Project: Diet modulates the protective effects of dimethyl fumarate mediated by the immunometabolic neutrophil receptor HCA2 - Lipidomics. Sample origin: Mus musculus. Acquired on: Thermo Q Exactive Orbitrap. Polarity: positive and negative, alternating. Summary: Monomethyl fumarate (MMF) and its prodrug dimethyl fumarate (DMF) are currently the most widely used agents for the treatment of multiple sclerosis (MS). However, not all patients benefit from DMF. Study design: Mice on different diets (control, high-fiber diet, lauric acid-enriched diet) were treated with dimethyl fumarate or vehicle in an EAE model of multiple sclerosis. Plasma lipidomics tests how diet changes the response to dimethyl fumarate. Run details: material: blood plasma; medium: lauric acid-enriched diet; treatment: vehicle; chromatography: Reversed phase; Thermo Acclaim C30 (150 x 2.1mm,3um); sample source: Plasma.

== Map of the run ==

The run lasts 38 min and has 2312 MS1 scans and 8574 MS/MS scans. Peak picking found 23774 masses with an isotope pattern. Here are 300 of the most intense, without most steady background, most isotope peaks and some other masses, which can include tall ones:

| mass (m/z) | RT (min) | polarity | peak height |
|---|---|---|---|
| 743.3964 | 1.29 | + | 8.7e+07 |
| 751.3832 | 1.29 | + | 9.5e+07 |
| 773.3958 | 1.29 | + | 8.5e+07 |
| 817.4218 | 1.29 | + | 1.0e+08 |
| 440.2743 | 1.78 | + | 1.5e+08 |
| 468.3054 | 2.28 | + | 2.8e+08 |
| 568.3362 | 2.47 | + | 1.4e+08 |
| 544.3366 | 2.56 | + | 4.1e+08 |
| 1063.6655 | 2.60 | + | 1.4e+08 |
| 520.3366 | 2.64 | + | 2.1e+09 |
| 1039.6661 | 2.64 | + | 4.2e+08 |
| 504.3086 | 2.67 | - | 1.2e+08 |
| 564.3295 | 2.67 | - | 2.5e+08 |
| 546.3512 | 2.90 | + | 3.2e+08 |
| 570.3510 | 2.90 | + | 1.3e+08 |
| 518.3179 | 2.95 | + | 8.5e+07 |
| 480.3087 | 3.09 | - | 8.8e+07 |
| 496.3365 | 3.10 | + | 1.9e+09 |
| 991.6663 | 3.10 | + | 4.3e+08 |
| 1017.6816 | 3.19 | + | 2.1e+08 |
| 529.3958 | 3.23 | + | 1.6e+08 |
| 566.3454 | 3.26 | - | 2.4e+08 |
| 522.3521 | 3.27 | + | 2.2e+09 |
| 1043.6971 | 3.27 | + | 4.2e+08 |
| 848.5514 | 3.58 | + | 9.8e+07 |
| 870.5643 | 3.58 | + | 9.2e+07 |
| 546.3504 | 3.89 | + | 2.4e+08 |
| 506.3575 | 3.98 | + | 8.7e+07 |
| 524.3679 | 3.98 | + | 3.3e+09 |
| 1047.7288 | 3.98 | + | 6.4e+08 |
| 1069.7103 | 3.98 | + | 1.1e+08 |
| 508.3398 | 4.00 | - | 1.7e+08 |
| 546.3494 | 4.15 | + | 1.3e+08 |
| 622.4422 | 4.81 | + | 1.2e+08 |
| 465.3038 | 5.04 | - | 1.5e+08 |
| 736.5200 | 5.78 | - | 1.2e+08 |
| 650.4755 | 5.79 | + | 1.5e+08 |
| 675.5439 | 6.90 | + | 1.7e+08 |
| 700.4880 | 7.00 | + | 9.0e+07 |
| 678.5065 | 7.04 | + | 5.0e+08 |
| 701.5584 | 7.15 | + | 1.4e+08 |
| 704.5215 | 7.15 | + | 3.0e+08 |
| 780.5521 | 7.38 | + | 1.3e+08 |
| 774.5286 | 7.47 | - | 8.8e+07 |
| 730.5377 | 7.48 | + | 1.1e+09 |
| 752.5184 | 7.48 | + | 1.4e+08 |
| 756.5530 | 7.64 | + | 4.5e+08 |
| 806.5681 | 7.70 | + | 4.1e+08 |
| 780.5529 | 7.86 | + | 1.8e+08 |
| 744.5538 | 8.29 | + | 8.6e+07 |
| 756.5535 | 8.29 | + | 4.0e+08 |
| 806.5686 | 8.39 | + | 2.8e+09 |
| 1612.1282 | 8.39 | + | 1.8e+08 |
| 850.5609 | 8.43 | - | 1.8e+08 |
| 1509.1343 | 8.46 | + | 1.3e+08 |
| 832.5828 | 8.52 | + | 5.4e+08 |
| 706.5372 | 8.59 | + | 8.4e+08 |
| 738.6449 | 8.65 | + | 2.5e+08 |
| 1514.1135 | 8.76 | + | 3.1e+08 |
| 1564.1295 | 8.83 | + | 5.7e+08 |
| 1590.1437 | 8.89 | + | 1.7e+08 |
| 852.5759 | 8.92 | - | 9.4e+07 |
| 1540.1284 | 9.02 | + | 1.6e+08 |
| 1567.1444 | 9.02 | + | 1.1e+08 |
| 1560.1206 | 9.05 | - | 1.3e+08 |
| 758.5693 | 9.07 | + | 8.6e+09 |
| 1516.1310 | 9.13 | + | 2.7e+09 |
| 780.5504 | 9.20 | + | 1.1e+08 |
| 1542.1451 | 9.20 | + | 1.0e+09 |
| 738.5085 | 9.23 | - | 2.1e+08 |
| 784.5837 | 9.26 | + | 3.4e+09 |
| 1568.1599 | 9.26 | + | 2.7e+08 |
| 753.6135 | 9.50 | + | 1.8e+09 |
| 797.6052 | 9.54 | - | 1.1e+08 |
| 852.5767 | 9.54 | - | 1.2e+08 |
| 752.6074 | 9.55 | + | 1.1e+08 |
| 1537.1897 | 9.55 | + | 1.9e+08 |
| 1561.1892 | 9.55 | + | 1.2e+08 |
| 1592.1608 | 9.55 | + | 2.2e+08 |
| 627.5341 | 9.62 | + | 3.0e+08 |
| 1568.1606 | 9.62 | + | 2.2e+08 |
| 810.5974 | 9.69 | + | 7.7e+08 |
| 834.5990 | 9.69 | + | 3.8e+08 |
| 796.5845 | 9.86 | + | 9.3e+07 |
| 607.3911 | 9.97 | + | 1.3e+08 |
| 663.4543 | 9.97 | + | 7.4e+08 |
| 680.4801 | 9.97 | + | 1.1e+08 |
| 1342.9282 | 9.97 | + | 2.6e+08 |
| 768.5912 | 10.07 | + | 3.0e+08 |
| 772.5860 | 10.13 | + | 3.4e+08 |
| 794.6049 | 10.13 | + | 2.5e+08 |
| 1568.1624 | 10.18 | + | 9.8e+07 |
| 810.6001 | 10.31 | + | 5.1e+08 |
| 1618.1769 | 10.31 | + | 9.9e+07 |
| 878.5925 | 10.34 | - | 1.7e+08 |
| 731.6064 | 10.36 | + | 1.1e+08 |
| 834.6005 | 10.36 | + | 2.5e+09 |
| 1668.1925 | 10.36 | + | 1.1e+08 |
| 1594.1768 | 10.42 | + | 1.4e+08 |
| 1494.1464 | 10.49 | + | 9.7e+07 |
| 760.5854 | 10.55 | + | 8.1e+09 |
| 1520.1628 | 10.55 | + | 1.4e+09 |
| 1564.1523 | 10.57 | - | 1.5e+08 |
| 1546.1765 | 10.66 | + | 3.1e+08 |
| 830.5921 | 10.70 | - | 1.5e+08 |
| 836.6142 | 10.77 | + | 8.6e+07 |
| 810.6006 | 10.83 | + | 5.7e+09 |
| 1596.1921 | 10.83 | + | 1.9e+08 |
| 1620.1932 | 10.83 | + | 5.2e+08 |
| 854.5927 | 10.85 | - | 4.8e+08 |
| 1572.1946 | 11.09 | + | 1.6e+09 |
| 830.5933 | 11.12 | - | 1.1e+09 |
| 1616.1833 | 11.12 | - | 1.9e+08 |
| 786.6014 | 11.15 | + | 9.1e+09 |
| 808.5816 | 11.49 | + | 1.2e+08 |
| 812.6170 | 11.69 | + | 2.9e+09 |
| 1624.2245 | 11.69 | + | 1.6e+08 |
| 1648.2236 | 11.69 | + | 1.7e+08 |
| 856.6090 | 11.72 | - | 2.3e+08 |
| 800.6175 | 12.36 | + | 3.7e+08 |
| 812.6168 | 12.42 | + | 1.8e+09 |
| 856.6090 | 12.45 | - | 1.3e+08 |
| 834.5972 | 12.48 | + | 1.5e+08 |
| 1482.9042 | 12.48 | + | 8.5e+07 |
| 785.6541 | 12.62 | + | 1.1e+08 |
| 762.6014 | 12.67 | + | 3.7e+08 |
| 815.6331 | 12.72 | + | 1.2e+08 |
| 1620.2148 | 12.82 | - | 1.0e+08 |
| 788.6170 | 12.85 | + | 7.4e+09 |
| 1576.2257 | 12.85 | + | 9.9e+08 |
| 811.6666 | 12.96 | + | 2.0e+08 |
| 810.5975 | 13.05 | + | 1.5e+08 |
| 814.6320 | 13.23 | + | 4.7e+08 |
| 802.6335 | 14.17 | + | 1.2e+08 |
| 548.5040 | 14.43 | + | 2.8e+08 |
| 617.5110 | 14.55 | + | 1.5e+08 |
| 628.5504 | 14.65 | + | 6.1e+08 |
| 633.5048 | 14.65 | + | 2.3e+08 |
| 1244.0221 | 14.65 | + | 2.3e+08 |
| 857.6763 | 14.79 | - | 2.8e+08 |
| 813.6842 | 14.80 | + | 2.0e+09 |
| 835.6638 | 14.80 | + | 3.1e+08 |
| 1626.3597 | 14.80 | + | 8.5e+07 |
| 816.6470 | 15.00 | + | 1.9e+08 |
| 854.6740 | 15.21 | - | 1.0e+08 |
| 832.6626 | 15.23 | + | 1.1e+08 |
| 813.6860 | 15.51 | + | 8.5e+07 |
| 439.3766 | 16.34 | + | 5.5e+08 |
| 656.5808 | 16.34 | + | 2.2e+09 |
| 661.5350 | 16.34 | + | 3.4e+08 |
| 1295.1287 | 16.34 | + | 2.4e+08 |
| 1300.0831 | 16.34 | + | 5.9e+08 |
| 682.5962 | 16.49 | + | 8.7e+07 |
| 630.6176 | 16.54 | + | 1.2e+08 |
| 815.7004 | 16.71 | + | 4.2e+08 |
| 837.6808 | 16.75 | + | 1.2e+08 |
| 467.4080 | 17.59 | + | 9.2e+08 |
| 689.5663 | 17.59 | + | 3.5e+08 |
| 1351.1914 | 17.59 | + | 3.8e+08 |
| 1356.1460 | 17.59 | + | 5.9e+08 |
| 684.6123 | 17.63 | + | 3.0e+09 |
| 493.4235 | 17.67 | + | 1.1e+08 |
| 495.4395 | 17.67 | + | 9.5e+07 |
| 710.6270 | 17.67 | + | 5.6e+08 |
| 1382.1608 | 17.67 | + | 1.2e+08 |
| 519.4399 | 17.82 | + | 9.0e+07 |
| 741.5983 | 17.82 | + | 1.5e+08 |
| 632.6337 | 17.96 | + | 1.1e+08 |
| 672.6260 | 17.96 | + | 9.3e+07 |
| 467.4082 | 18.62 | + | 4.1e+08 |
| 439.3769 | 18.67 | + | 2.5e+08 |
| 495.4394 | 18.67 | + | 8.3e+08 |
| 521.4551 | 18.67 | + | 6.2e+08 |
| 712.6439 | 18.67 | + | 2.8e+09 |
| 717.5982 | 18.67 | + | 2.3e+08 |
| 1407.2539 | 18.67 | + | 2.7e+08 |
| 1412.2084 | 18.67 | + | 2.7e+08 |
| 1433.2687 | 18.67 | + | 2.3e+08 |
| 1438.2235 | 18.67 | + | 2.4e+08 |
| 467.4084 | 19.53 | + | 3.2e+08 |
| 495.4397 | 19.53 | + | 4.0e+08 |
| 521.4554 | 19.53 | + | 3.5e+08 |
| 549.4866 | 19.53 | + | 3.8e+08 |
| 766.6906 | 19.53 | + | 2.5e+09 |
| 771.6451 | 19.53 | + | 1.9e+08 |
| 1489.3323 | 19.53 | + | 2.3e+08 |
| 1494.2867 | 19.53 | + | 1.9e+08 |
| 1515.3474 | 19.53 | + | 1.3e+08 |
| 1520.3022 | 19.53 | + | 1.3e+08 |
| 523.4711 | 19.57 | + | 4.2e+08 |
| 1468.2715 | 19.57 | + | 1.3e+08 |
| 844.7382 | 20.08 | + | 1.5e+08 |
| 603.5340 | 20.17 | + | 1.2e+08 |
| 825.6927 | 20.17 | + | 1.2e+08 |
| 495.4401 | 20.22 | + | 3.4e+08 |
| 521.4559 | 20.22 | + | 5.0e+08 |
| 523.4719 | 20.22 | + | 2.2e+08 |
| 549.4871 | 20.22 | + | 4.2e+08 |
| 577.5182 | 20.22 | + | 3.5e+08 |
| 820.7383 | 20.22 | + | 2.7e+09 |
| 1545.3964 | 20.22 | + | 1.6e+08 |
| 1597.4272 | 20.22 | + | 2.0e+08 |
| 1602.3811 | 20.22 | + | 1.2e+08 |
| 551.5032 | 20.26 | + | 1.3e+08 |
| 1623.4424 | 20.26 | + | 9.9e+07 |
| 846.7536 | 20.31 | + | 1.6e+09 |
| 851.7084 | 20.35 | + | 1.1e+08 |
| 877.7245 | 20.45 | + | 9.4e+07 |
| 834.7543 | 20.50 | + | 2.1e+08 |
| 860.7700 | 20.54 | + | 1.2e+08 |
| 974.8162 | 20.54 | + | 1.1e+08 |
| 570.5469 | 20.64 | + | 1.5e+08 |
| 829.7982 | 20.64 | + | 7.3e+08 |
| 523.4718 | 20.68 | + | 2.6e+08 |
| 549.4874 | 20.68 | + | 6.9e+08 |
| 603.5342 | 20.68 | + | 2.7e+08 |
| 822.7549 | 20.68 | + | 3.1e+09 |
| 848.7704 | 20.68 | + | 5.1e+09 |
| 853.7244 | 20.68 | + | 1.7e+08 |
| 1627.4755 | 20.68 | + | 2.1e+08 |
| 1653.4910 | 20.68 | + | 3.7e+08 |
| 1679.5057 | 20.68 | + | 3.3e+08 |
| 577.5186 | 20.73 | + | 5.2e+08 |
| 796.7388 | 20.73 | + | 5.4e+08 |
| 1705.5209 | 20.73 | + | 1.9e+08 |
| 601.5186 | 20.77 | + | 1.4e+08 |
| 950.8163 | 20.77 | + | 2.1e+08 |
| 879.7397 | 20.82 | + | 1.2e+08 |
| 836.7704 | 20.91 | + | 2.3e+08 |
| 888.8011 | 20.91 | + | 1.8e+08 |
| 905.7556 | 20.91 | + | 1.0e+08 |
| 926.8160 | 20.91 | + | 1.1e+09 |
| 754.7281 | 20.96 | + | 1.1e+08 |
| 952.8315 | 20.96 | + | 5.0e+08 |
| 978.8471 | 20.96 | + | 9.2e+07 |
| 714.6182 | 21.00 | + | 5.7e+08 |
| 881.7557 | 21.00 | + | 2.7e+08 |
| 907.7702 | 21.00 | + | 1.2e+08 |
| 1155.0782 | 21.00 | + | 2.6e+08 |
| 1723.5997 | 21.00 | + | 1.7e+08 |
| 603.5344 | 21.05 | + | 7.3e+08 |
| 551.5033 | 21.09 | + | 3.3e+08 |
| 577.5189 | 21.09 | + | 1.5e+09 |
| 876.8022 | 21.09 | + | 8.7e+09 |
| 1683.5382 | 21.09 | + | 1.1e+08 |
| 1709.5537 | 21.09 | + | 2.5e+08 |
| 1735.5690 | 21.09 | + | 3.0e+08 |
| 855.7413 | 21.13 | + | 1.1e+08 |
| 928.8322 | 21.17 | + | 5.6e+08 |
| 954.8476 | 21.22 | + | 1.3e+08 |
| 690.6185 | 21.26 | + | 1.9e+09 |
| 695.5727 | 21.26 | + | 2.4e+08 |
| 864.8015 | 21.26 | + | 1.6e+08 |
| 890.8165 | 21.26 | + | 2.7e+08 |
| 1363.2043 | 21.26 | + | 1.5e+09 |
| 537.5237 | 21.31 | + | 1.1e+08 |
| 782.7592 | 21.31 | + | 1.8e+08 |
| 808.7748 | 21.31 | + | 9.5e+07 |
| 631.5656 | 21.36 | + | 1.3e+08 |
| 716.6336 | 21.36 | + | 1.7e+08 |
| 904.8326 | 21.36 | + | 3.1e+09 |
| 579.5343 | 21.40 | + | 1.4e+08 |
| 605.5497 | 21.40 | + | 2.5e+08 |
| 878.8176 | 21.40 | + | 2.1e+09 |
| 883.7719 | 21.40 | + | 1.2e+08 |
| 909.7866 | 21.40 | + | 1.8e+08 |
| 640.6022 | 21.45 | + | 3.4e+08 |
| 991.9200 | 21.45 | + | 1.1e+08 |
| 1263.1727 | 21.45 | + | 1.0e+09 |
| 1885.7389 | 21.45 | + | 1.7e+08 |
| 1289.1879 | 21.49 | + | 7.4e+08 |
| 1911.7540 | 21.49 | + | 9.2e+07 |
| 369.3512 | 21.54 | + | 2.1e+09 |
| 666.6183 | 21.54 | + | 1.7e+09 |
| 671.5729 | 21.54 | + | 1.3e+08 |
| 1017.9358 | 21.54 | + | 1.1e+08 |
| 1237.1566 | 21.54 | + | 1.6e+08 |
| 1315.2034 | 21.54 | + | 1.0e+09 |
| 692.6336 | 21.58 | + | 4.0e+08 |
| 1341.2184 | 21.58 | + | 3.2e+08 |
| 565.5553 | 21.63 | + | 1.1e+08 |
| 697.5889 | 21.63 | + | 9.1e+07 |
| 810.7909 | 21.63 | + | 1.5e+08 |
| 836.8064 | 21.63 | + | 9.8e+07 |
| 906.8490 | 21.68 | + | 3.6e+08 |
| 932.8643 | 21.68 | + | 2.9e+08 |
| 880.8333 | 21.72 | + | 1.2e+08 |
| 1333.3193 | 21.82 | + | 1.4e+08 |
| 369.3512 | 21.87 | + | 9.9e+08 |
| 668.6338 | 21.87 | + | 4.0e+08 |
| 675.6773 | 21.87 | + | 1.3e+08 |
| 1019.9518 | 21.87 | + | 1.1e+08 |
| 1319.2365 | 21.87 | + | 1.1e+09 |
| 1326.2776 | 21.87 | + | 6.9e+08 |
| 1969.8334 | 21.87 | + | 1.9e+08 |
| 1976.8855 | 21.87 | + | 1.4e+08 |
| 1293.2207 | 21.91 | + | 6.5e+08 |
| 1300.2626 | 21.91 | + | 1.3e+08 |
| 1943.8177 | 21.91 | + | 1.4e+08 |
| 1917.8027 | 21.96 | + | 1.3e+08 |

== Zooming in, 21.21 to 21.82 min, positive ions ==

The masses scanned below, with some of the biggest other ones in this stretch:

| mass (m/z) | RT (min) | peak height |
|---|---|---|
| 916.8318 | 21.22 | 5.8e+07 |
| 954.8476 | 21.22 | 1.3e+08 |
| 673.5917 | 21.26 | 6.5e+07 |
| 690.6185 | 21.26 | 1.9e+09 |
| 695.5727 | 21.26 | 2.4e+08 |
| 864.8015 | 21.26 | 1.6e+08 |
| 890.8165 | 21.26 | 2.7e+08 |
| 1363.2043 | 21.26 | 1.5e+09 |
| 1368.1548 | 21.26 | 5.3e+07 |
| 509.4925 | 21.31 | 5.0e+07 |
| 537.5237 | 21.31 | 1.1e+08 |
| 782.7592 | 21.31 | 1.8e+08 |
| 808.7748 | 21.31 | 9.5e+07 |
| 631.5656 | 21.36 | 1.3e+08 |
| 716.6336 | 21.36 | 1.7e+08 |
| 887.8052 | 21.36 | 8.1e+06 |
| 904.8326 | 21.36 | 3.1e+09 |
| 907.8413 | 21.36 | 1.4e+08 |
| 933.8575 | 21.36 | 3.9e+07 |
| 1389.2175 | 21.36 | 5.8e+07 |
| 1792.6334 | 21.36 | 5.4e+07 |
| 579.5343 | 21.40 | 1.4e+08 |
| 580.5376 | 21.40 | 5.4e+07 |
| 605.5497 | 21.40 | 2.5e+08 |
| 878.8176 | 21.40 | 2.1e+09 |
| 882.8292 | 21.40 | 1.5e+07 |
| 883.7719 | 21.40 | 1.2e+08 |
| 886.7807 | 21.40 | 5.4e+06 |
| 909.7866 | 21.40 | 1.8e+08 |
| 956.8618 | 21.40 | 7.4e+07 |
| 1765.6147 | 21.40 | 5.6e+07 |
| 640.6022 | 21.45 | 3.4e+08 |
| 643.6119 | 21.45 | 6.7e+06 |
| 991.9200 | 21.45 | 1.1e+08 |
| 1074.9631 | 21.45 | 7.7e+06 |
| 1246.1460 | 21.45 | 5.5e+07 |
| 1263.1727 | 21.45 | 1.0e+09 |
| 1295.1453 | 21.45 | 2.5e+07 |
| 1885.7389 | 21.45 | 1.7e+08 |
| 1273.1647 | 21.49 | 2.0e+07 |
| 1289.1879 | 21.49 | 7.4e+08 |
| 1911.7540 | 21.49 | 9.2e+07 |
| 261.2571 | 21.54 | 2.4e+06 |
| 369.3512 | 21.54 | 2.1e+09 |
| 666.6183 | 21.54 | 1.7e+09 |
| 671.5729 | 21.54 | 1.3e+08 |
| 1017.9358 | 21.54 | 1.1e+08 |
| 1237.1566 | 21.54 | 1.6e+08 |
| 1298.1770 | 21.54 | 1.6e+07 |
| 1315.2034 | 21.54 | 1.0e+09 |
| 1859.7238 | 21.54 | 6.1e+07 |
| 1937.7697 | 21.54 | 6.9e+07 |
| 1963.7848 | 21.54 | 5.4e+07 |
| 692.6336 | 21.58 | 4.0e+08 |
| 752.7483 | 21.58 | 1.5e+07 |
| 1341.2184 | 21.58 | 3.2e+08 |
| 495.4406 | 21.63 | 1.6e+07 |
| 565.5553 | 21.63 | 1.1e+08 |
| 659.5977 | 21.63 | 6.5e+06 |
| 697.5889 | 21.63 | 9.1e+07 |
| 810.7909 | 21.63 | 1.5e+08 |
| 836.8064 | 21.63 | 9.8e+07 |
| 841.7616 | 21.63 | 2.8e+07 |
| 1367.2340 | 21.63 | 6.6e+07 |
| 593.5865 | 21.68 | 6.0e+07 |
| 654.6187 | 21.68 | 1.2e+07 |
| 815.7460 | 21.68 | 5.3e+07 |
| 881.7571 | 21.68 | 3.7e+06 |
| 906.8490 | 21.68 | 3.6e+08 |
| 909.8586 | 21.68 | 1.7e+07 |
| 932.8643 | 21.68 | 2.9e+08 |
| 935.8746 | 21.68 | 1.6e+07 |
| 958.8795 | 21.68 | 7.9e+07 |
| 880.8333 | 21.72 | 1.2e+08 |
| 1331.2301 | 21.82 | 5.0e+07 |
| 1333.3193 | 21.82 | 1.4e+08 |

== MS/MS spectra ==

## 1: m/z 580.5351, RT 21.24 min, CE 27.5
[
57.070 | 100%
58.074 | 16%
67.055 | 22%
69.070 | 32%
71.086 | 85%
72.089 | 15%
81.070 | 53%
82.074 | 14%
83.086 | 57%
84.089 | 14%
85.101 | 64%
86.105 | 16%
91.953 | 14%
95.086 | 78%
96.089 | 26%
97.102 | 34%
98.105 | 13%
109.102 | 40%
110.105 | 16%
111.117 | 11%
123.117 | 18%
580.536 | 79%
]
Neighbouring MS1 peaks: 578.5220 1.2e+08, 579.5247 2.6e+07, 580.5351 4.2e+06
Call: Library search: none. No formula scored well. By mass alone: 123.117 C9H15+, 111.117 C8H15+, 109.102 C8H13+, 97.102 C7H13+, 95.086 C7H11+, 85.101 C6H13+, 83.086 C6H11+, 81.070 C6H9+, 71.086 C5H11+, 69.070 C5H9+, 67.055 C5H7+, 57.070 C4H9+.

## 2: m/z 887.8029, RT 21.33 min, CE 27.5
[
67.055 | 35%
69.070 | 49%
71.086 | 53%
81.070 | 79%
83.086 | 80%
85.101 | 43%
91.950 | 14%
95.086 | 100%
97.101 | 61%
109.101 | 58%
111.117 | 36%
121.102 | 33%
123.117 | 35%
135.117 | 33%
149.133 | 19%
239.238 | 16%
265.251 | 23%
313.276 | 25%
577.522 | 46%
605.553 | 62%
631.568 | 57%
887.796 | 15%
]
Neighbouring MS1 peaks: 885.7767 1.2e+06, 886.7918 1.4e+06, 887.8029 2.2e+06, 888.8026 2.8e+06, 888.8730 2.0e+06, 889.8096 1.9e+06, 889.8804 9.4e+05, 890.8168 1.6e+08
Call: Ion C57H107O6+, likely [M+H]+ of C57H106O6; structure open. Estimated probability 0.90.
Assigned peaks: 631.568 C41H75O4+ | 605.553 C39H73O4+ | 577.522 C37H69O4+ | 313.276 C19H37O3+ | 265.251 C18H33O+ | 239.238 C16H31O+ | 149.133 C11H17+ | 135.117 C10H15+ | 123.117 C9H15+ | 121.102 C9H13+ | 111.117 C8H15+ | 109.101 C8H13+ | 97.101 C7H13+ | 95.086 C7H11+ | 85.101 C6H13+ | 83.086 C6H11+ | 81.070 C6H9+ | 71.086 C5H11+ | 69.070 C5H9+ | 67.055 C5H7+

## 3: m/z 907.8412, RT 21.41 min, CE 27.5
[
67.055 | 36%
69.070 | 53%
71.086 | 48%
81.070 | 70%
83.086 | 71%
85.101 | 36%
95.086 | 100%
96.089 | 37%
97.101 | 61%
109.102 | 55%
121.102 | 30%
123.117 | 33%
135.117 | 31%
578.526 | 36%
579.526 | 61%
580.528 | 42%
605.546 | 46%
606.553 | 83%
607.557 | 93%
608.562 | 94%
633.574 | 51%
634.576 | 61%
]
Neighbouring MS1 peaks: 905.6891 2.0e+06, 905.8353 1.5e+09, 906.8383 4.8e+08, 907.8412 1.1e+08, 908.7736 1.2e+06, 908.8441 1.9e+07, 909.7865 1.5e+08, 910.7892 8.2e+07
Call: The ion is C56H111N2O6+. This ion alone may not settle the call. Estimated probability 0.98.
Assigned peaks: 634.576 C40H76NO4+ | 633.574 C36H77N2O6+ | 608.562 C38H74NO4+ | 605.546 C34H73N2O6+ | 580.528 C36H70NO4+ | 135.117 C10H15+ | 123.117 C9H15+ | 121.102 C9H13+ | 109.102 C8H13+ | 97.101 C7H13+ | 95.086 C7H11+ | 85.101 C6H13+ | 83.086 C6H11+ | 81.070 C6H9+ | 71.086 C5H11+ | 69.070 C5H9+ | 67.055 C5H7+

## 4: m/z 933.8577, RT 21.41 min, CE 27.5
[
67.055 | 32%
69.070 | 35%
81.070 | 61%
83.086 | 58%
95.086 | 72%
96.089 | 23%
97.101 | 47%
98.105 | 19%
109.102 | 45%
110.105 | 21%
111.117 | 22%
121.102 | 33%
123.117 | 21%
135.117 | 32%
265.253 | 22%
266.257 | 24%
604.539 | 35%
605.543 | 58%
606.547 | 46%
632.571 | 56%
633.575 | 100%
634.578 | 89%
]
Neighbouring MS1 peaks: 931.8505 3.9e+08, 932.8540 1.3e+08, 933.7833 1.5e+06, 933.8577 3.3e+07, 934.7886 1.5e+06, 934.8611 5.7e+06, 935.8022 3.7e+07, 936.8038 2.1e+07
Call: The ion is C58H113N2O6+. This ion alone may not settle the call. Estimated probability 0.94.
Assigned peaks: 634.578 C40H76NO4+ | 633.575 C36H77N2O6+ | 606.547 C38H72NO4+ | 265.253 C18H33O+ | 135.117 C10H15+ | 123.117 C9H15+ | 121.102 C9H13+ | 111.117 C8H15+ | 109.102 C8H13+ | 97.101 C7H13+ | 95.086 C7H11+ | 83.086 C6H11+ | 81.070 C6H9+ | 69.070 C5H9+ | 67.055 C5H7+

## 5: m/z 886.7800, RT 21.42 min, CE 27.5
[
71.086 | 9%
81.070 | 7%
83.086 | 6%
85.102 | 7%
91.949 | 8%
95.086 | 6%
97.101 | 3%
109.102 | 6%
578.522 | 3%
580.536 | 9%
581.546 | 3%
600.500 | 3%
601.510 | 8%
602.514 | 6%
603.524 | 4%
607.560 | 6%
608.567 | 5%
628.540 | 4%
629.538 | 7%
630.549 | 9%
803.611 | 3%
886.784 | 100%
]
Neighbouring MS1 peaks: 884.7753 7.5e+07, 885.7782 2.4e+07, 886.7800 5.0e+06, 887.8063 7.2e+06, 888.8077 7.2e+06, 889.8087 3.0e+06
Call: The ion is C54H105NNaO6+. This ion alone may not settle the call. Estimated probability 0.92.
Assigned peaks: 886.784 precursor | 630.549 C38H73NNaO4+ | 608.567 C38H74NO4+ | 602.514 C36H69NNaO4+ | 600.500 C36H67NNaO4+ | 580.536 C36H70NO4+ | 109.102 C8H13+ | 97.101 C7H13+ | 95.086 C7H11+ | 85.102 C6H13+ | 83.086 C6H11+ | 81.070 C6H9+ | 71.086 C5H11+

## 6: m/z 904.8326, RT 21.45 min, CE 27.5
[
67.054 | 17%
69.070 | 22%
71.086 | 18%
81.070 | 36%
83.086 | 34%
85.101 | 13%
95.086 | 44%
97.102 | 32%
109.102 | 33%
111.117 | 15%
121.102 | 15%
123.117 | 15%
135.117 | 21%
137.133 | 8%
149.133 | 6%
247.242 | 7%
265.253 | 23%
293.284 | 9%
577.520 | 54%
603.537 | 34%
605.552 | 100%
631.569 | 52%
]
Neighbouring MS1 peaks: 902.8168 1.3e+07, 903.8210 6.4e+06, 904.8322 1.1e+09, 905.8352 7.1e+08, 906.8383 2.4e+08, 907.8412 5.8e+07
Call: Comes out with scan 2, and the two masses fit one molecule, C57H106O6, as [M+H]+ there and [M+NH4]+ here. [M+NH4]+ of TG 54:2, C57H106O6 (rule-based lipid annotation). Only the total of carbons and double bonds is known.
Assigned peaks: 631.569 C41H75O4+ | 605.552 C39H73O4+ | 603.537 C39H71O4+ | 577.520 C37H69O4+ | 293.284 C20H37O+ | 265.253 C18H33O+ | 247.242 C18H31+ | 149.133 C11H17+ | 137.133 C10H17+ | 135.117 C10H15+ | 123.117 C9H15+ | 121.102 C9H13+ | 111.117 C8H15+ | 109.102 C8H13+ | 97.102 C7H13+ | 95.086 C7H11+ | 85.101 C6H13+ | 83.086 C6H11+ | 81.070 C6H9+ | 71.086 C5H11+ | 69.070 C5H9+ | 67.054 C5H7+

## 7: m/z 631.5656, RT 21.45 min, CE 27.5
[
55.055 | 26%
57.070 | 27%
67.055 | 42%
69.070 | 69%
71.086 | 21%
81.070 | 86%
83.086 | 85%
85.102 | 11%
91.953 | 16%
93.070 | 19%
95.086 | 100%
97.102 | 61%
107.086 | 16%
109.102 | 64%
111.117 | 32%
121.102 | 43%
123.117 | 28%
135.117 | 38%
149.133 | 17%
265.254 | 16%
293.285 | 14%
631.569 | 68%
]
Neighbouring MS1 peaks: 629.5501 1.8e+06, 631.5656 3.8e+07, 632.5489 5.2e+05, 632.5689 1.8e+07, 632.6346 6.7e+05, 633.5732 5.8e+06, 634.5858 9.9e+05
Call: The ion is C41H75O4+. Estimated probability 0.99.
Assigned peaks: 631.569 precursor | 293.285 C20H37O+ | 265.254 C18H33O+ | 149.133 C11H17+ | 135.117 C10H15+ | 123.117 C9H15+ | 121.102 C9H13+ | 111.117 C8H15+ | 109.102 C8H13+ | 107.086 C8H11+ | 97.102 C7H13+ | 95.086 C7H11+ | 93.070 C7H9+ | 85.102 C6H13+ | 83.086 C6H11+ | 81.070 C6H9+ | 71.086 C5H11+ | 69.070 C5H9+ | 67.055 C5H7+ | 57.070 C4H9+ | 55.055 C4H7+

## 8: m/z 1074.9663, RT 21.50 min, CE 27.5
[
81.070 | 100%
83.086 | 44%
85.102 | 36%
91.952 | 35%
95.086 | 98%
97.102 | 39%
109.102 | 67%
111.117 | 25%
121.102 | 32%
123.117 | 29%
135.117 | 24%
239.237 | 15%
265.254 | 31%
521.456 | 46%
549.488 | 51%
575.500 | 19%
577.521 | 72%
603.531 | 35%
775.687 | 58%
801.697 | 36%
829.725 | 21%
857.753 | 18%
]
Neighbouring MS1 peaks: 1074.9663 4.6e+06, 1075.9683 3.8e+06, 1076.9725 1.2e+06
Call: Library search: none. No formula scored well. By mass alone: 135.117 C10H15+, 123.117 C9H15+, 121.102 C9H13+, 111.117 C8H15+, 109.102 C8H13+, 97.102 C7H13+, 95.086 C7H11+, 85.102 C6H13+, 83.086 C6H11+, 81.070 C6H9+.

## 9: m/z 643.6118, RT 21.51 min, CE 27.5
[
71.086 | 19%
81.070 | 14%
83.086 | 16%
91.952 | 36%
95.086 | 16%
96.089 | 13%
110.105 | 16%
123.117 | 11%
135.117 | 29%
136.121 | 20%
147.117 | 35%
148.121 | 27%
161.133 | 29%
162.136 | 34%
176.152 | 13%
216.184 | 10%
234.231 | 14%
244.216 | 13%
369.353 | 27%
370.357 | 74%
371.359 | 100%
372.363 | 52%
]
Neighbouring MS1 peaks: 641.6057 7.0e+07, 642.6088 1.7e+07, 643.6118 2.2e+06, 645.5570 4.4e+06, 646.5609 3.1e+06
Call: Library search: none. Tentative formulas, best first: C42H79N2O2+ 0.09. By mass alone: 161.133 C12H17+, 135.117 C10H15+, 123.117 C9H15+, 95.086 C7H11+, 83.086 C6H11+, 81.070 C6H9+, 71.086 C5H11+.

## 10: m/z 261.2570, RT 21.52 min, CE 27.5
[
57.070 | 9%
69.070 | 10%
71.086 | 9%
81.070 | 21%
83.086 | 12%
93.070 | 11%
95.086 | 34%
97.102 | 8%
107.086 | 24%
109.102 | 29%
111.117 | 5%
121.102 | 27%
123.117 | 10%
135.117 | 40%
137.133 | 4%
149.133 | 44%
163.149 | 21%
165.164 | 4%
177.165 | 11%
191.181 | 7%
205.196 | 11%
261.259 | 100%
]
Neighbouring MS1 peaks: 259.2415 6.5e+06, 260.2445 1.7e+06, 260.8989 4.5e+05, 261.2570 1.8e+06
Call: The ion is C19H33+. Estimated probability 1.00.
Assigned peaks: 261.259 precursor | 205.196 C15H25+ (C4H8 lost) | 191.181 C14H23+ (C5H10 lost) | 177.165 C13H21+ (C6H12 lost) | 165.164 C12H21+ (C7H12 lost) | 163.149 C12H19+ (C7H14 lost) | 149.133 C11H17+ (C8H16 lost) | 137.133 C10H17+ (C9H16 lost) | 135.117 C10H15+ (C9H18 lost) | 123.117 C9H15+ (C10H18 lost) | 121.102 C9H13+ (C10H20 lost) | 111.117 C8H15+ (C11H18 lost) | 109.102 C8H13+ (C11H20 lost) | 107.086 C8H11+ (C11H22 lost) | 97.102 C7H13+ (C12H20 lost) | 95.086 C7H11+ (C12H22 lost) | 93.070 C7H9+ (C12H24 lost) | 83.086 C6H11+ (C13H22 lost) | 81.070 C6H9+ (C13H24 lost) | 71.086 C5H11+ (C14H22 lost) | 69.070 C5H9+ (C14H24 lost) | 57.070 C4H9+

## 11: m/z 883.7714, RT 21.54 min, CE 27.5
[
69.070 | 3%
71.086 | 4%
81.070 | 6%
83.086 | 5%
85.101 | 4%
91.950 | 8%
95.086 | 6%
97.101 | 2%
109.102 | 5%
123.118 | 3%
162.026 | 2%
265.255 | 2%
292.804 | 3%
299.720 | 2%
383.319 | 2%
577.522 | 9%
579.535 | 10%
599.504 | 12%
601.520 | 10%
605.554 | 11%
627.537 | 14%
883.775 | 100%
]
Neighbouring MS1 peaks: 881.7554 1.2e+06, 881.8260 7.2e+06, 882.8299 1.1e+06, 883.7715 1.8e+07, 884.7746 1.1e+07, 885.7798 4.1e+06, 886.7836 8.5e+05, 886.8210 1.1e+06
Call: Ion C55H104NaO6+, likely [M+Na]+ of C55H104O6; structure open. Estimated probability 0.93.
Assigned peaks: 883.775 precursor | 627.537 C39H72NaO4+ | 599.504 C37H68NaO4+ | 383.319 C23H43O4+ | 265.255 C18H33O+ | 123.118 C9H15+ | 109.102 C8H13+ | 97.101 C7H13+ | 95.086 C7H11+ | 85.101 C6H13+ | 83.086 C6H11+ | 81.070 C6H9+ | 71.086 C5H11+ | 69.070 C5H9+

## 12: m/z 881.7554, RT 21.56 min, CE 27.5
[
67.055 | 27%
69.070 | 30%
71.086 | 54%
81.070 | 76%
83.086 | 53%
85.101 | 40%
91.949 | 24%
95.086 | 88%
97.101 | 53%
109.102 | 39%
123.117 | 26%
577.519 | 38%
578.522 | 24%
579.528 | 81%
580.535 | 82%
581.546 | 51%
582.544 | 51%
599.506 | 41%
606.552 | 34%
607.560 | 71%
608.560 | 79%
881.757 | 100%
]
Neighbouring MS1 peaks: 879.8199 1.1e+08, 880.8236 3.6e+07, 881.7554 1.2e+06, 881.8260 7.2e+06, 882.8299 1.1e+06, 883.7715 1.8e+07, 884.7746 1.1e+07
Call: Ion formula probably C55H102NaO6+.
Assigned peaks: 881.757 precursor | 123.117 C9H15+ | 109.102 C8H13+ | 97.101 C7H13+ | 95.086 C7H11+ | 85.101 C6H13+ | 83.086 C6H11+ | 81.070 C6H9+ | 71.086 C5H11+ | 69.070 C5H9+ | 67.055 C5H7+

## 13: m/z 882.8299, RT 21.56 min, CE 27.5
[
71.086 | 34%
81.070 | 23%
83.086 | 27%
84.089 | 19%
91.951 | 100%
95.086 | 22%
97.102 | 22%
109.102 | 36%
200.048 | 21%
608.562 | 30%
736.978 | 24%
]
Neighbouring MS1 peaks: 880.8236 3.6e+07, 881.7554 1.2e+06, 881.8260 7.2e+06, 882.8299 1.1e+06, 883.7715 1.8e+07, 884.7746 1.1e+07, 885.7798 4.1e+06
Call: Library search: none. No formula scored well. By mass alone: 109.102 C8H13+, 97.102 C7H13+, 95.086 C7H11+, 83.086 C6H11+, 81.070 C6H9+, 71.086 C5H11+.

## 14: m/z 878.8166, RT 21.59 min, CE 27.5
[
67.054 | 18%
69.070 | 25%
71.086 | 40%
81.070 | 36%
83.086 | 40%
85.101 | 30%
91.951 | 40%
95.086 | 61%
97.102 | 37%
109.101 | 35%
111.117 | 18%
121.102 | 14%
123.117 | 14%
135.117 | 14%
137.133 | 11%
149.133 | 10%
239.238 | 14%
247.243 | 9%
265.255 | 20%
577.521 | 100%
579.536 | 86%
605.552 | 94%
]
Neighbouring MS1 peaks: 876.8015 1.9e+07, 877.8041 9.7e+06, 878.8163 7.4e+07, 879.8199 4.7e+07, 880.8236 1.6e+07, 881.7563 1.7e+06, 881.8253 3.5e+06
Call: Appears at about the same time as scan 11, and together they fit one molecule, C55H104O6, as [M+Na]+ there and [M+NH4]+ here. triacylglycerol; TG 52:1; C55H104O6; [M+NH4]+. Only the total of carbons and double bonds is known.
Assigned peaks: 605.552 C39H73O4+ | 579.536 C37H71O4+ | 577.521 C37H69O4+ | 265.255 C18H33O+ | 247.243 C18H31+ | 239.238 C16H31O+ | 149.133 C11H17+ | 137.133 C10H17+ | 135.117 C10H15+ | 123.117 C9H15+ | 121.102 C9H13+ | 111.117 C8H15+ | 109.101 C8H13+ | 97.102 C7H13+ | 95.086 C7H11+ | 85.101 C6H13+ | 83.086 C6H11+ | 81.070 C6H9+ | 71.086 C5H11+ | 69.070 C5H9+ | 67.054 C5H7+

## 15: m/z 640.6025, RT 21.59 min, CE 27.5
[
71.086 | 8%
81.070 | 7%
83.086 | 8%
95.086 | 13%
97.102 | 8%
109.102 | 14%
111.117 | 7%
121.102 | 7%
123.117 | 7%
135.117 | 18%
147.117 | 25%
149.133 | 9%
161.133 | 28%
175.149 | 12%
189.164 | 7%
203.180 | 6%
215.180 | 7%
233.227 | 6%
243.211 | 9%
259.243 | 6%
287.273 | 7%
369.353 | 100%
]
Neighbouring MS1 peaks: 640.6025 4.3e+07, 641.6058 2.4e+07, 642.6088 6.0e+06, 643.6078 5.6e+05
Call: CE 16:1, C43H74O2, [M+NH4]+; cholesteryl ester by its class-specific fragments.
Assigned peaks: 369.353 C27H45+ | 287.273 C21H35+ | 259.243 C19H31+ | 243.211 C18H27+ | 233.227 C17H29+ | 215.180 C16H23+ | 203.180 C15H23+ | 189.164 C14H21+ | 175.149 C13H19+ | 161.133 C12H17+ | 149.133 C11H17+ | 147.117 C11H15+ | 135.117 C10H15+ | 123.117 C9H15+ | 121.102 C9H13+ | 111.117 C8H15+ | 109.102 C8H13+ | 97.102 C7H13+ | 95.086 C7H11+ | 83.086 C6H11+ | 81.070 C6H9+ | 71.086 C5H11+

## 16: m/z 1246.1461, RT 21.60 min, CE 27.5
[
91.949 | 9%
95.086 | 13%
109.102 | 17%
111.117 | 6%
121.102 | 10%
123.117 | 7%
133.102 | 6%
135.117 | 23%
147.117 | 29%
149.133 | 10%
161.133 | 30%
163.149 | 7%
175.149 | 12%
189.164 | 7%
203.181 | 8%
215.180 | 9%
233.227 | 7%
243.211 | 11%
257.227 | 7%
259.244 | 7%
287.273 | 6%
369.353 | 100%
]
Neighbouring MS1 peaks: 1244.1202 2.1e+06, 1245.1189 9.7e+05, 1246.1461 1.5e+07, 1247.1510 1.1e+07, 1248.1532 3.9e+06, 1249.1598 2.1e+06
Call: Comes out with scan 15, and together they fit one molecule, C43H74O2, as [M+NH4]+ there and [2M+H]+ here. Lipid CE 16:1 (C43H74O2, [2M+H]+); chains and positions are not fixed. This ion alone may not settle the call. Estimated probability 0.91.
Assigned peaks: 369.353 C27H45+ | 287.273 C21H35+ | 259.244 C19H31+ | 257.227 C19H29+ | 243.211 C18H27+ | 233.227 C17H29+ | 215.180 C16H23+ | 203.181 C15H23+ | 189.164 C14H21+ | 175.149 C13H19+ | 163.149 C12H19+ | 161.133 C12H17+ | 149.133 C11H17+ | 147.117 C11H15+ | 135.117 C10H15+ | 133.102 C10H13+ | 123.117 C9H15+ | 121.102 C9H13+ | 111.117 C8H15+ | 109.102 C8H13+ | 95.086 C7H11+

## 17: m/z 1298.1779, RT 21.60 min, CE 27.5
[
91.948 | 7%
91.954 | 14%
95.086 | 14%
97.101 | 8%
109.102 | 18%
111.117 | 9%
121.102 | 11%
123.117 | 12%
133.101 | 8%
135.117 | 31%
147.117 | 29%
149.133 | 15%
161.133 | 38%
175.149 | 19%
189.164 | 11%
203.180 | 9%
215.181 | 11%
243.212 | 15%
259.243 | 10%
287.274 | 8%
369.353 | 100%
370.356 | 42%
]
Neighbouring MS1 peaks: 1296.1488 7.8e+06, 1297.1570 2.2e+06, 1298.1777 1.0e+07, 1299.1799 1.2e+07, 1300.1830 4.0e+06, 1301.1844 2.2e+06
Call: Likely the lipid CE 18:2 (C45H76O2, [2M+H]+). This ion alone may not settle the call. Estimated probability 0.90.
Assigned peaks: 369.353 C27H45+ | 287.274 C21H35+ | 259.243 C19H31+ | 243.212 C18H27+ | 215.181 C16H23+ | 203.180 C15H23+ | 189.164 C14H21+ | 175.149 C13H19+ | 161.133 C12H17+ | 149.133 C11H17+ | 147.117 C11H15+ | 135.117 C10H15+ | 133.101 C10H13+ | 123.117 C9H15+ | 121.102 C9H13+ | 111.117 C8H15+ | 109.102 C8H13+ | 97.101 C7H13+ | 95.086 C7H11+

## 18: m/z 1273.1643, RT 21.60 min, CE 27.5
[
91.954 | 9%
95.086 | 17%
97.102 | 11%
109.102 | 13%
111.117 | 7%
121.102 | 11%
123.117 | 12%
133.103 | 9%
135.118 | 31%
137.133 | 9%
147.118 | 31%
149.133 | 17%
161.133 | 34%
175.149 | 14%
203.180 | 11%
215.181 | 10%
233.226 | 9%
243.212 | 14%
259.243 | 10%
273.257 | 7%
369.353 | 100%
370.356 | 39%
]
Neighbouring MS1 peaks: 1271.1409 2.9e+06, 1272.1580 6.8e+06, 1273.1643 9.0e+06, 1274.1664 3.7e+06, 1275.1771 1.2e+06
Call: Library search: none. No formula scored well. By mass alone: 161.133 C12H17+, 149.133 C11H17+, 147.118 C11H15+, 137.133 C10H17+, 135.118 C10H15+, 133.103 C10H13+, 123.117 C9H15+, 121.102 C9H13+, 111.117 C8H15+, 109.102 C8H13+, 97.102 C7H13+, 95.086 C7H11+.

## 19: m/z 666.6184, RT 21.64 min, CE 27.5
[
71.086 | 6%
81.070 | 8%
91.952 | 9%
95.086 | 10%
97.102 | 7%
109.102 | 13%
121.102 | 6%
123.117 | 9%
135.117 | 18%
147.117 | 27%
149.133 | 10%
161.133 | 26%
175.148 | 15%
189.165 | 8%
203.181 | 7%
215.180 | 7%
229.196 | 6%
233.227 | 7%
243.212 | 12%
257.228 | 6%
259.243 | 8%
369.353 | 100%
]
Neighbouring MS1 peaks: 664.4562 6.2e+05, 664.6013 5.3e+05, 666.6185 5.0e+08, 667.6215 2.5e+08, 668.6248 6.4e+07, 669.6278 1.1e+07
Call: Elutes with scan 17, and together they fit one molecule, C45H76O2, as [2M+H]+ there and [M+NH4]+ here. Lipid: CE 18:2 (C45H76O2, [M+NH4]+).
Assigned peaks: 369.353 C27H45+ | 259.243 C19H31+ | 257.228 C19H29+ | 243.212 C18H27+ | 233.227 C17H29+ | 229.196 C17H25+ | 215.180 C16H23+ | 203.181 C15H23+ | 189.165 C14H21+ | 175.148 C13H19+ | 161.133 C12H17+ | 149.133 C11H17+ | 147.117 C11H15+ | 135.117 C10H15+ | 123.117 C9H15+ | 121.102 C9H13+ | 109.102 C8H13+ | 97.102 C7H13+ | 95.086 C7H11+ | 81.070 C6H9+ | 71.086 C5H11+

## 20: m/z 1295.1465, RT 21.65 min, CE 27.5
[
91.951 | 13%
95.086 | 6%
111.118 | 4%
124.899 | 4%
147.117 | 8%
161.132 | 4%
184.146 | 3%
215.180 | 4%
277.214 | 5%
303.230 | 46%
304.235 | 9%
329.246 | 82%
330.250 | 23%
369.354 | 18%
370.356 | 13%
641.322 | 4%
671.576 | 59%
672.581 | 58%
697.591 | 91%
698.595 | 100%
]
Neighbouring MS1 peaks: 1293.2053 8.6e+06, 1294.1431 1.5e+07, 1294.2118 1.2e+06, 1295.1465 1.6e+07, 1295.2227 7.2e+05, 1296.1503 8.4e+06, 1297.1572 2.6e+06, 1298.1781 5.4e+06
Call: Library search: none. No formula scored well. By mass alone: 147.117 C11H15+, 95.086 C7H11+.

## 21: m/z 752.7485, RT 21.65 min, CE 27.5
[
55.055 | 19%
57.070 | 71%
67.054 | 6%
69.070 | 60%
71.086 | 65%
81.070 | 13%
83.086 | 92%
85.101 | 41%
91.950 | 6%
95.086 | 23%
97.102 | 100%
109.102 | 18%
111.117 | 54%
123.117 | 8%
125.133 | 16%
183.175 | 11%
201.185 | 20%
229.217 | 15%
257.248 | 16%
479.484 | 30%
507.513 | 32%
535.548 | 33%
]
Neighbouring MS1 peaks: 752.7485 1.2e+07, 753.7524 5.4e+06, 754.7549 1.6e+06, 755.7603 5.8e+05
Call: Ion formula probably C48H98NO4+.
Assigned peaks: 535.548 C36H71O2+ | 507.513 C34H67O2+ | 479.484 C32H63O2+ | 257.248 C16H33O2+ | 229.217 C14H29O2+ | 201.185 C12H25O2+ | 183.175 C12H23O+ | 125.133 C9H17+ | 123.117 C9H15+ | 111.117 C8H15+ | 109.102 C8H13+ | 97.102 C7H13+ | 95.086 C7H11+ | 85.101 C6H13+ | 83.086 C6H11+ | 81.070 C6H9+ | 71.086 C5H11+ | 69.070 C5H9+ | 67.054 C5H7+ | 57.070 C4H9+ | 55.055 C4H7+

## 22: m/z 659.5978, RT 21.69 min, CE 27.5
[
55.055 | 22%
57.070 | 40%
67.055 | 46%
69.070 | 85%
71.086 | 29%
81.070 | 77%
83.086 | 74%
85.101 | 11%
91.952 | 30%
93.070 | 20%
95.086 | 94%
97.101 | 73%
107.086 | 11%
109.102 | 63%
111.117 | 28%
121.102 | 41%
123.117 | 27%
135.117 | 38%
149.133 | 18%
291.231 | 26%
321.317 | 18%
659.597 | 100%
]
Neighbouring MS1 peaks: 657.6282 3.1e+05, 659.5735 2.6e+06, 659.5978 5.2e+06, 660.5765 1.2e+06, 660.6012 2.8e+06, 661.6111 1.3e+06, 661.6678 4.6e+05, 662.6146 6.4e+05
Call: Ion C43H79O4+, likely [M+H-H2O]+ of C43H80O5; structure open. Estimated probability 0.93.
Assigned peaks: 659.597 precursor | 321.317 C22H41O+ | 291.231 C19H31O2+ | 149.133 C11H17+ | 135.117 C10H15+ | 123.117 C9H15+ | 121.102 C9H13+ | 111.117 C8H15+ | 109.102 C8H13+ | 107.086 C8H11+ | 97.101 C7H13+ | 95.086 C7H11+ | 93.070 C7H9+ | 85.101 C6H13+ | 83.086 C6H11+ | 81.070 C6H9+ | 71.086 C5H11+ | 69.070 C5H9+ | 67.055 C5H7+ | 57.070 C4H9+ | 55.055 C4H7+

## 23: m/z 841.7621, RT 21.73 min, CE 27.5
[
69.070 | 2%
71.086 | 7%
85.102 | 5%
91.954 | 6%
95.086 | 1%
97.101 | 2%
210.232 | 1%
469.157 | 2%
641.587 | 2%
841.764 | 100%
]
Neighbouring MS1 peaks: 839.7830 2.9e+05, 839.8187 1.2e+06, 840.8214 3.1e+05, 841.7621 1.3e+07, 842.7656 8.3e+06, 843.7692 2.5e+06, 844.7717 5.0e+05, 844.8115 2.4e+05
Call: Ion formula probably C53H102NaO5+.
Assigned peaks: 841.764 precursor | 641.587 C41H78NaO3+ | 97.101 C7H13+ | 95.086 C7H11+ | 85.102 C6H13+ | 71.086 C5H11+ | 69.070 C5H9+

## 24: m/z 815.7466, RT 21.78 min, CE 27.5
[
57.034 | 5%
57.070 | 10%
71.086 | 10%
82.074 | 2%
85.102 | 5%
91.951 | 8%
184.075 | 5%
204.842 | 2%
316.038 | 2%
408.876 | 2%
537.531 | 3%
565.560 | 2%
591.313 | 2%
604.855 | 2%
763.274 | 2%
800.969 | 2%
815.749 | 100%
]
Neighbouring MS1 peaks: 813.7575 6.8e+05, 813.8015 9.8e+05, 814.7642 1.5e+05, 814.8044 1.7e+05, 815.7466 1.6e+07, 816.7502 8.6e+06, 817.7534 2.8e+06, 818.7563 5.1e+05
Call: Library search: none. No formula scored well. By mass alone: 85.102 C6H13+, 71.086 C5H11+, 57.070 C4H9+, 57.034 C3H5O+.

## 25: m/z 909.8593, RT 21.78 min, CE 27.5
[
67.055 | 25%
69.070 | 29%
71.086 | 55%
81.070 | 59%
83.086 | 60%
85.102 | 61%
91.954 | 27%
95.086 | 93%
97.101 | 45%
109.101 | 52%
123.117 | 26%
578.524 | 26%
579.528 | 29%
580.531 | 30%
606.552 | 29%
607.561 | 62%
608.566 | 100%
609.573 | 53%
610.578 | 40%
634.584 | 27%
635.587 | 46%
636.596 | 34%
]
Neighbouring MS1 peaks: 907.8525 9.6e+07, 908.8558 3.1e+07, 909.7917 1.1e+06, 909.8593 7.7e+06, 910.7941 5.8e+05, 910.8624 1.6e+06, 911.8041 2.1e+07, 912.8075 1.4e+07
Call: The ion is C56H113N2O6+. This ion alone may not settle the call. Estimated probability 0.96.
Assigned peaks: 636.596 C40H78NO4+ | 610.578 C38H76NO4+ | 608.566 C38H74NO4+ | 580.531 C36H70NO4+ | 123.117 C9H15+ | 109.101 C8H13+ | 97.101 C7H13+ | 95.086 C7H11+ | 85.102 C6H13+ | 83.086 C6H11+ | 81.070 C6H9+ | 71.086 C5H11+ | 69.070 C5H9+ | 67.055 C5H7+

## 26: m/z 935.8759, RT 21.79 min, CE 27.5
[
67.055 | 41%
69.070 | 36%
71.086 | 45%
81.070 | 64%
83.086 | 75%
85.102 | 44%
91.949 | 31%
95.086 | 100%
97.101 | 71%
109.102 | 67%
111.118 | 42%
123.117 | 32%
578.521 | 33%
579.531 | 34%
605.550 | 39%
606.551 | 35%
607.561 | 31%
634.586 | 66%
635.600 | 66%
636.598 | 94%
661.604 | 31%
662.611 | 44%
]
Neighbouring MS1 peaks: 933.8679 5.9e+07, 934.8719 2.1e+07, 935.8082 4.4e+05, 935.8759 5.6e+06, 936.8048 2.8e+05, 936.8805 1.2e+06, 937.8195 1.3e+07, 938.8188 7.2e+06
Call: The ion is C58H115N2O6+. This ion alone may not settle the call. Estimated probability 0.98.
Assigned peaks: 662.611 C42H80NO4+ | 636.598 C40H78NO4+ | 635.600 C41H79O4+ | 606.551 C38H72NO4+ | 578.521 C36H68NO4+ | 123.117 C9H15+ | 111.118 C8H15+ | 109.102 C8H13+ | 97.101 C7H13+ | 95.086 C7H11+ | 85.102 C6H13+ | 83.086 C6H11+ | 81.070 C6H9+ | 71.086 C5H11+ | 69.070 C5H9+ | 67.055 C5H7+

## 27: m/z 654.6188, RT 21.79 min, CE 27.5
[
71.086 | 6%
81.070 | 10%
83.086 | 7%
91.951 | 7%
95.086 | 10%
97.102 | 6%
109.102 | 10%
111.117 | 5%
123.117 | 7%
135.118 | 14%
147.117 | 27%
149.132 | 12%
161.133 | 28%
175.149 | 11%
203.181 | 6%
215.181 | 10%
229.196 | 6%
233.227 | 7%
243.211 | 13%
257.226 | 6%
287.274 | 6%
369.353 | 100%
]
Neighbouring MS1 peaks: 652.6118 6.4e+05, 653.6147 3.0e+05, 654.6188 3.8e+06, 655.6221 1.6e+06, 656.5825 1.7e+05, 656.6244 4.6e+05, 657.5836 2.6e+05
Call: Level 3: CE 17:1 | C44H76O2 | [M+NH4]+. Double-bond position and branching are not determined.
Assigned peaks: 369.353 C27H45+ | 287.274 C21H35+ | 257.226 C19H29+ | 243.211 C18H27+ | 233.227 C17H29+ | 229.196 C17H25+ | 215.181 C16H23+ | 203.181 C15H23+ | 175.149 C13H19+ | 161.133 C12H17+ | 149.132 C11H17+ | 147.117 C11H15+ | 135.118 C10H15+ | 123.117 C9H15+ | 111.117 C8H15+ | 109.102 C8H13+ | 97.102 C7H13+ | 95.086 C7H11+ | 83.086 C6H11+ | 81.070 C6H9+ | 71.086 C5H11+

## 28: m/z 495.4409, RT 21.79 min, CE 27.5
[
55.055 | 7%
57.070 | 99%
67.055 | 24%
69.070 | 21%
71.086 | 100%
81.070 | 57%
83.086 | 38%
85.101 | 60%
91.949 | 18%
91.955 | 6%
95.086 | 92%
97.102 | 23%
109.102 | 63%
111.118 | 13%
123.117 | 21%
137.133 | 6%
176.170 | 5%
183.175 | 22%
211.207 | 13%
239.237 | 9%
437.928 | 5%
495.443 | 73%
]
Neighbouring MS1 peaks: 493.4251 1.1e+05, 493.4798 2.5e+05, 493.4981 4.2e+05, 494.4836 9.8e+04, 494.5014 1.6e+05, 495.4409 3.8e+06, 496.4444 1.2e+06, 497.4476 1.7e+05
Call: Ion formula probably C31H59O4+.
Assigned peaks: 495.443 precursor | 239.237 C16H31O+ | 211.207 C14H27O+ | 183.175 C12H23O+ | 137.133 C10H17+ | 123.117 C9H15+ | 111.118 C8H15+ | 109.102 C8H13+ | 97.102 C7H13+ | 95.086 C7H11+ | 85.101 C6H13+ | 83.086 C6H11+ | 81.070 C6H9+ | 71.086 C5H11+ | 69.070 C5H9+ | 67.055 C5H7+ | 57.070 C4H9+ | 55.055 C4H7+

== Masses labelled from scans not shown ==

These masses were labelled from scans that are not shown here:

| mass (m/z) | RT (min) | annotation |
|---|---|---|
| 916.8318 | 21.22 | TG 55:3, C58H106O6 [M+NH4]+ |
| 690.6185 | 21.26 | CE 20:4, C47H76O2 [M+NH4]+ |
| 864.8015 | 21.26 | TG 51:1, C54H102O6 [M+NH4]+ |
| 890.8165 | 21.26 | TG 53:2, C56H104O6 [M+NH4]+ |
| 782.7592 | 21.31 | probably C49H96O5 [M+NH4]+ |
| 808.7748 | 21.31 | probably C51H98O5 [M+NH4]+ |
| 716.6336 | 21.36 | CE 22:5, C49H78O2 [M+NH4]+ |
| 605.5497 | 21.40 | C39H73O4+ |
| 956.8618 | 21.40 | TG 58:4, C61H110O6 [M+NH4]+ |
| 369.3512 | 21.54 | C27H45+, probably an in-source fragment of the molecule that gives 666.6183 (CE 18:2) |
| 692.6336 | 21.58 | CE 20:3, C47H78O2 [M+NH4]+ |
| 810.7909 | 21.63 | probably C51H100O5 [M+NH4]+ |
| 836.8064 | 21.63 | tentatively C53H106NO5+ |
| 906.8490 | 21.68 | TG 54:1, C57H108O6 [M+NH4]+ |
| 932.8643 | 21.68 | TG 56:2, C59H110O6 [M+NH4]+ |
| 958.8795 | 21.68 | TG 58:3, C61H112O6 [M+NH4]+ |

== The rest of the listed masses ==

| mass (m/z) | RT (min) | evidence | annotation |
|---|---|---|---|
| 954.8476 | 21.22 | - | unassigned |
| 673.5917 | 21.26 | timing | probably [M+H]+ of the molecule that gives 690.6185 (CE 20:4) |
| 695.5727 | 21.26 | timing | probably [M+Na]+ of the molecule that gives 690.6185 (CE 20:4) |
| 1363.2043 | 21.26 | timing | probably [2M+NH4]+ of the molecule that gives 690.6185 (CE 20:4) |
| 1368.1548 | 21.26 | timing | probably [2M+Na]+ of the molecule that gives 690.6185 (CE 20:4) |
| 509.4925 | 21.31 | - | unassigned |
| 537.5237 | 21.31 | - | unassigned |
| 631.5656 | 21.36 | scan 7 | C41H75O4+ |
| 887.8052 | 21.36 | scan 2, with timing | probably [M+H]+ of the molecule that gives 904.8326 (TG 54:2) |
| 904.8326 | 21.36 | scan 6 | TG 54:2, C57H106O6 [M+NH4]+ |
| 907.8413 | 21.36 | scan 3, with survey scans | probably an isotope peak of 904.8326, and not the ion that its scan alone suggests |
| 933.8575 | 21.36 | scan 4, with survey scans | probably an isotope peak of 930.8469, and not the ion that its scan alone suggests |
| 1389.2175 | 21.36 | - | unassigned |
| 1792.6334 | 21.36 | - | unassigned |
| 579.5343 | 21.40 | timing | probably an in-source fragment of the molecule that gives 878.8176 (TG 52:1) |
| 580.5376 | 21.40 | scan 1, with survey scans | probably an isotope peak of 579.5343 |
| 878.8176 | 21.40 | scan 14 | TG 52:1, C55H104O6 [M+NH4]+ |
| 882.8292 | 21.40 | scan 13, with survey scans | probably an isotope peak of 878.8176 |
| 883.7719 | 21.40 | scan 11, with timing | probably [M+Na]+ of the molecule that gives 878.8176 (TG 52:1) |
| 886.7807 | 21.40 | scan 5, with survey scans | probably an isotope peak of 883.7719, and not the ion that its scan alone suggests |
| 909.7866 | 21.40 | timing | probably [M+Na]+ of the molecule that gives 904.8326 (TG 54:2) |
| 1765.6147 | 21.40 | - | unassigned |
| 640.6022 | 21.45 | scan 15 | CE 16:1, C43H74O2 [M+NH4]+ |
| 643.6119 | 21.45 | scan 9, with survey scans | probably an isotope peak of 640.6022 |
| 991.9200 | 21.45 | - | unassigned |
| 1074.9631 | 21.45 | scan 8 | unassigned |
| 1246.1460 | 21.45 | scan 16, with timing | probably [2M+H]+ of the molecule that gives 640.6022 (CE 16:1) |
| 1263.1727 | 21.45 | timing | probably [2M+NH4]+ of the molecule that gives 640.6022 (CE 16:1) |
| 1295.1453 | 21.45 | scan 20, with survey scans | probably an isotope peak of 1294.1418 |
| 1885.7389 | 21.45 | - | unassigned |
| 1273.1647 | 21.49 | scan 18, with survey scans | probably an isotope peak of 1272.1604 |
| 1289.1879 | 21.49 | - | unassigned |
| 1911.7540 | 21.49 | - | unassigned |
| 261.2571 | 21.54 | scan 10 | C19H33+ |
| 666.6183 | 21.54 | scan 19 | CE 18:2, C45H76O2 [M+NH4]+ |
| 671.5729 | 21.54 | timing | probably [M+Na]+ of the molecule that gives 666.6183 (CE 18:2) |
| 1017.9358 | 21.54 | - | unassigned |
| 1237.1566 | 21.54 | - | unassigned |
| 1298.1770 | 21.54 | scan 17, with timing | probably [2M+H]+ of the molecule that gives 666.6183 (CE 18:2) |
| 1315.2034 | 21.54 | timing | probably [2M+NH4]+ of the molecule that gives 666.6183 (CE 18:2) |
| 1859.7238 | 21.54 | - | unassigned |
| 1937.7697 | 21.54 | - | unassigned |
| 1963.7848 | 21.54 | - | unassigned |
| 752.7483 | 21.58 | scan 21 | tentatively C48H98NO4+ |
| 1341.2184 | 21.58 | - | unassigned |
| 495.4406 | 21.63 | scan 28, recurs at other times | tentatively C31H59O4+ (perhaps background, or a peak's tail) |
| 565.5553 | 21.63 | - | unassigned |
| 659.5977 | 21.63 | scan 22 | probably C43H80O5 [M+H-H2O]+ |
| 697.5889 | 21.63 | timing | probably [M+Na]+ of the molecule that gives 692.6336 (CE 20:3) |
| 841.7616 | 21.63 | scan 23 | tentatively C53H102NaO5+ |
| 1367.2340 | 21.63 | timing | probably [2M+NH4]+ of the molecule that gives 692.6336 (CE 20:3) |
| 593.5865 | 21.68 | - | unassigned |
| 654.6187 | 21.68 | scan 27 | CE 17:1, C44H76O2 [M+NH4]+ |
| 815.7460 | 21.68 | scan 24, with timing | probably [M+Na]+ of the molecule that gives 810.7909 (C51H100O5) |
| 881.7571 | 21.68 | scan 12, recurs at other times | tentatively C55H102NaO6+ (perhaps background, or a peak's tail) |
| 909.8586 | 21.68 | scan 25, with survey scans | probably an isotope peak of 906.8490, and not the ion that its scan alone suggests |
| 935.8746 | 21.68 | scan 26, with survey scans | probably an isotope peak of 932.8643, and not the ion that its scan alone suggests |
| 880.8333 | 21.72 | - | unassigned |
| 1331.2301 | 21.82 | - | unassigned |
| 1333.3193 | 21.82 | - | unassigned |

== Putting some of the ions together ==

- At 21.26 min, 5 masses probably come from one molecule, CE 20:4 (C47H76O2): 690.6185 [M+NH4]+, 673.5917 [M+H]+, 695.5727 [M+Na]+, 1368.1548 [2M+Na]+ and 1363.2043 [2M+NH4]+.
- At 21.36 min, 3 masses probably come from one molecule, TG 54:2 (C57H106O6): 904.8326 [M+NH4]+, 887.8052 [M+H]+ and 909.7866 [M+Na]+.
- At 21.40 min, 3 masses probably come from one molecule, TG 52:1 (C55H104O6): 878.8176 [M+NH4]+, 883.7719 [M+Na]+ and 579.5343 fragment.
- At 21.45 min, 3 masses probably come from one molecule, CE 16:1 (C43H74O2): 640.6022 [M+NH4]+, 1246.1460 [2M+H]+ and 1263.1727 [2M+NH4]+.
- At 21.54 min, 5 masses probably come from one molecule, CE 18:2 (C45H76O2): 666.6183 [M+NH4]+, 671.5729 [M+Na]+, 1298.1770 [2M+H]+, 1315.2034 [2M+NH4]+ and 369.3512 fragment.
- At 21.58 min, 3 masses probably come from one molecule, CE 20:3 (C47H78O2): 692.6336 [M+NH4]+, 697.5889 [M+Na]+ and 1367.2340 [2M+NH4]+.
- At 21.63 min, 2 masses probably come from one molecule, C51H100O5: 810.7909 [M+NH4]+ and 815.7460 [M+Na]+.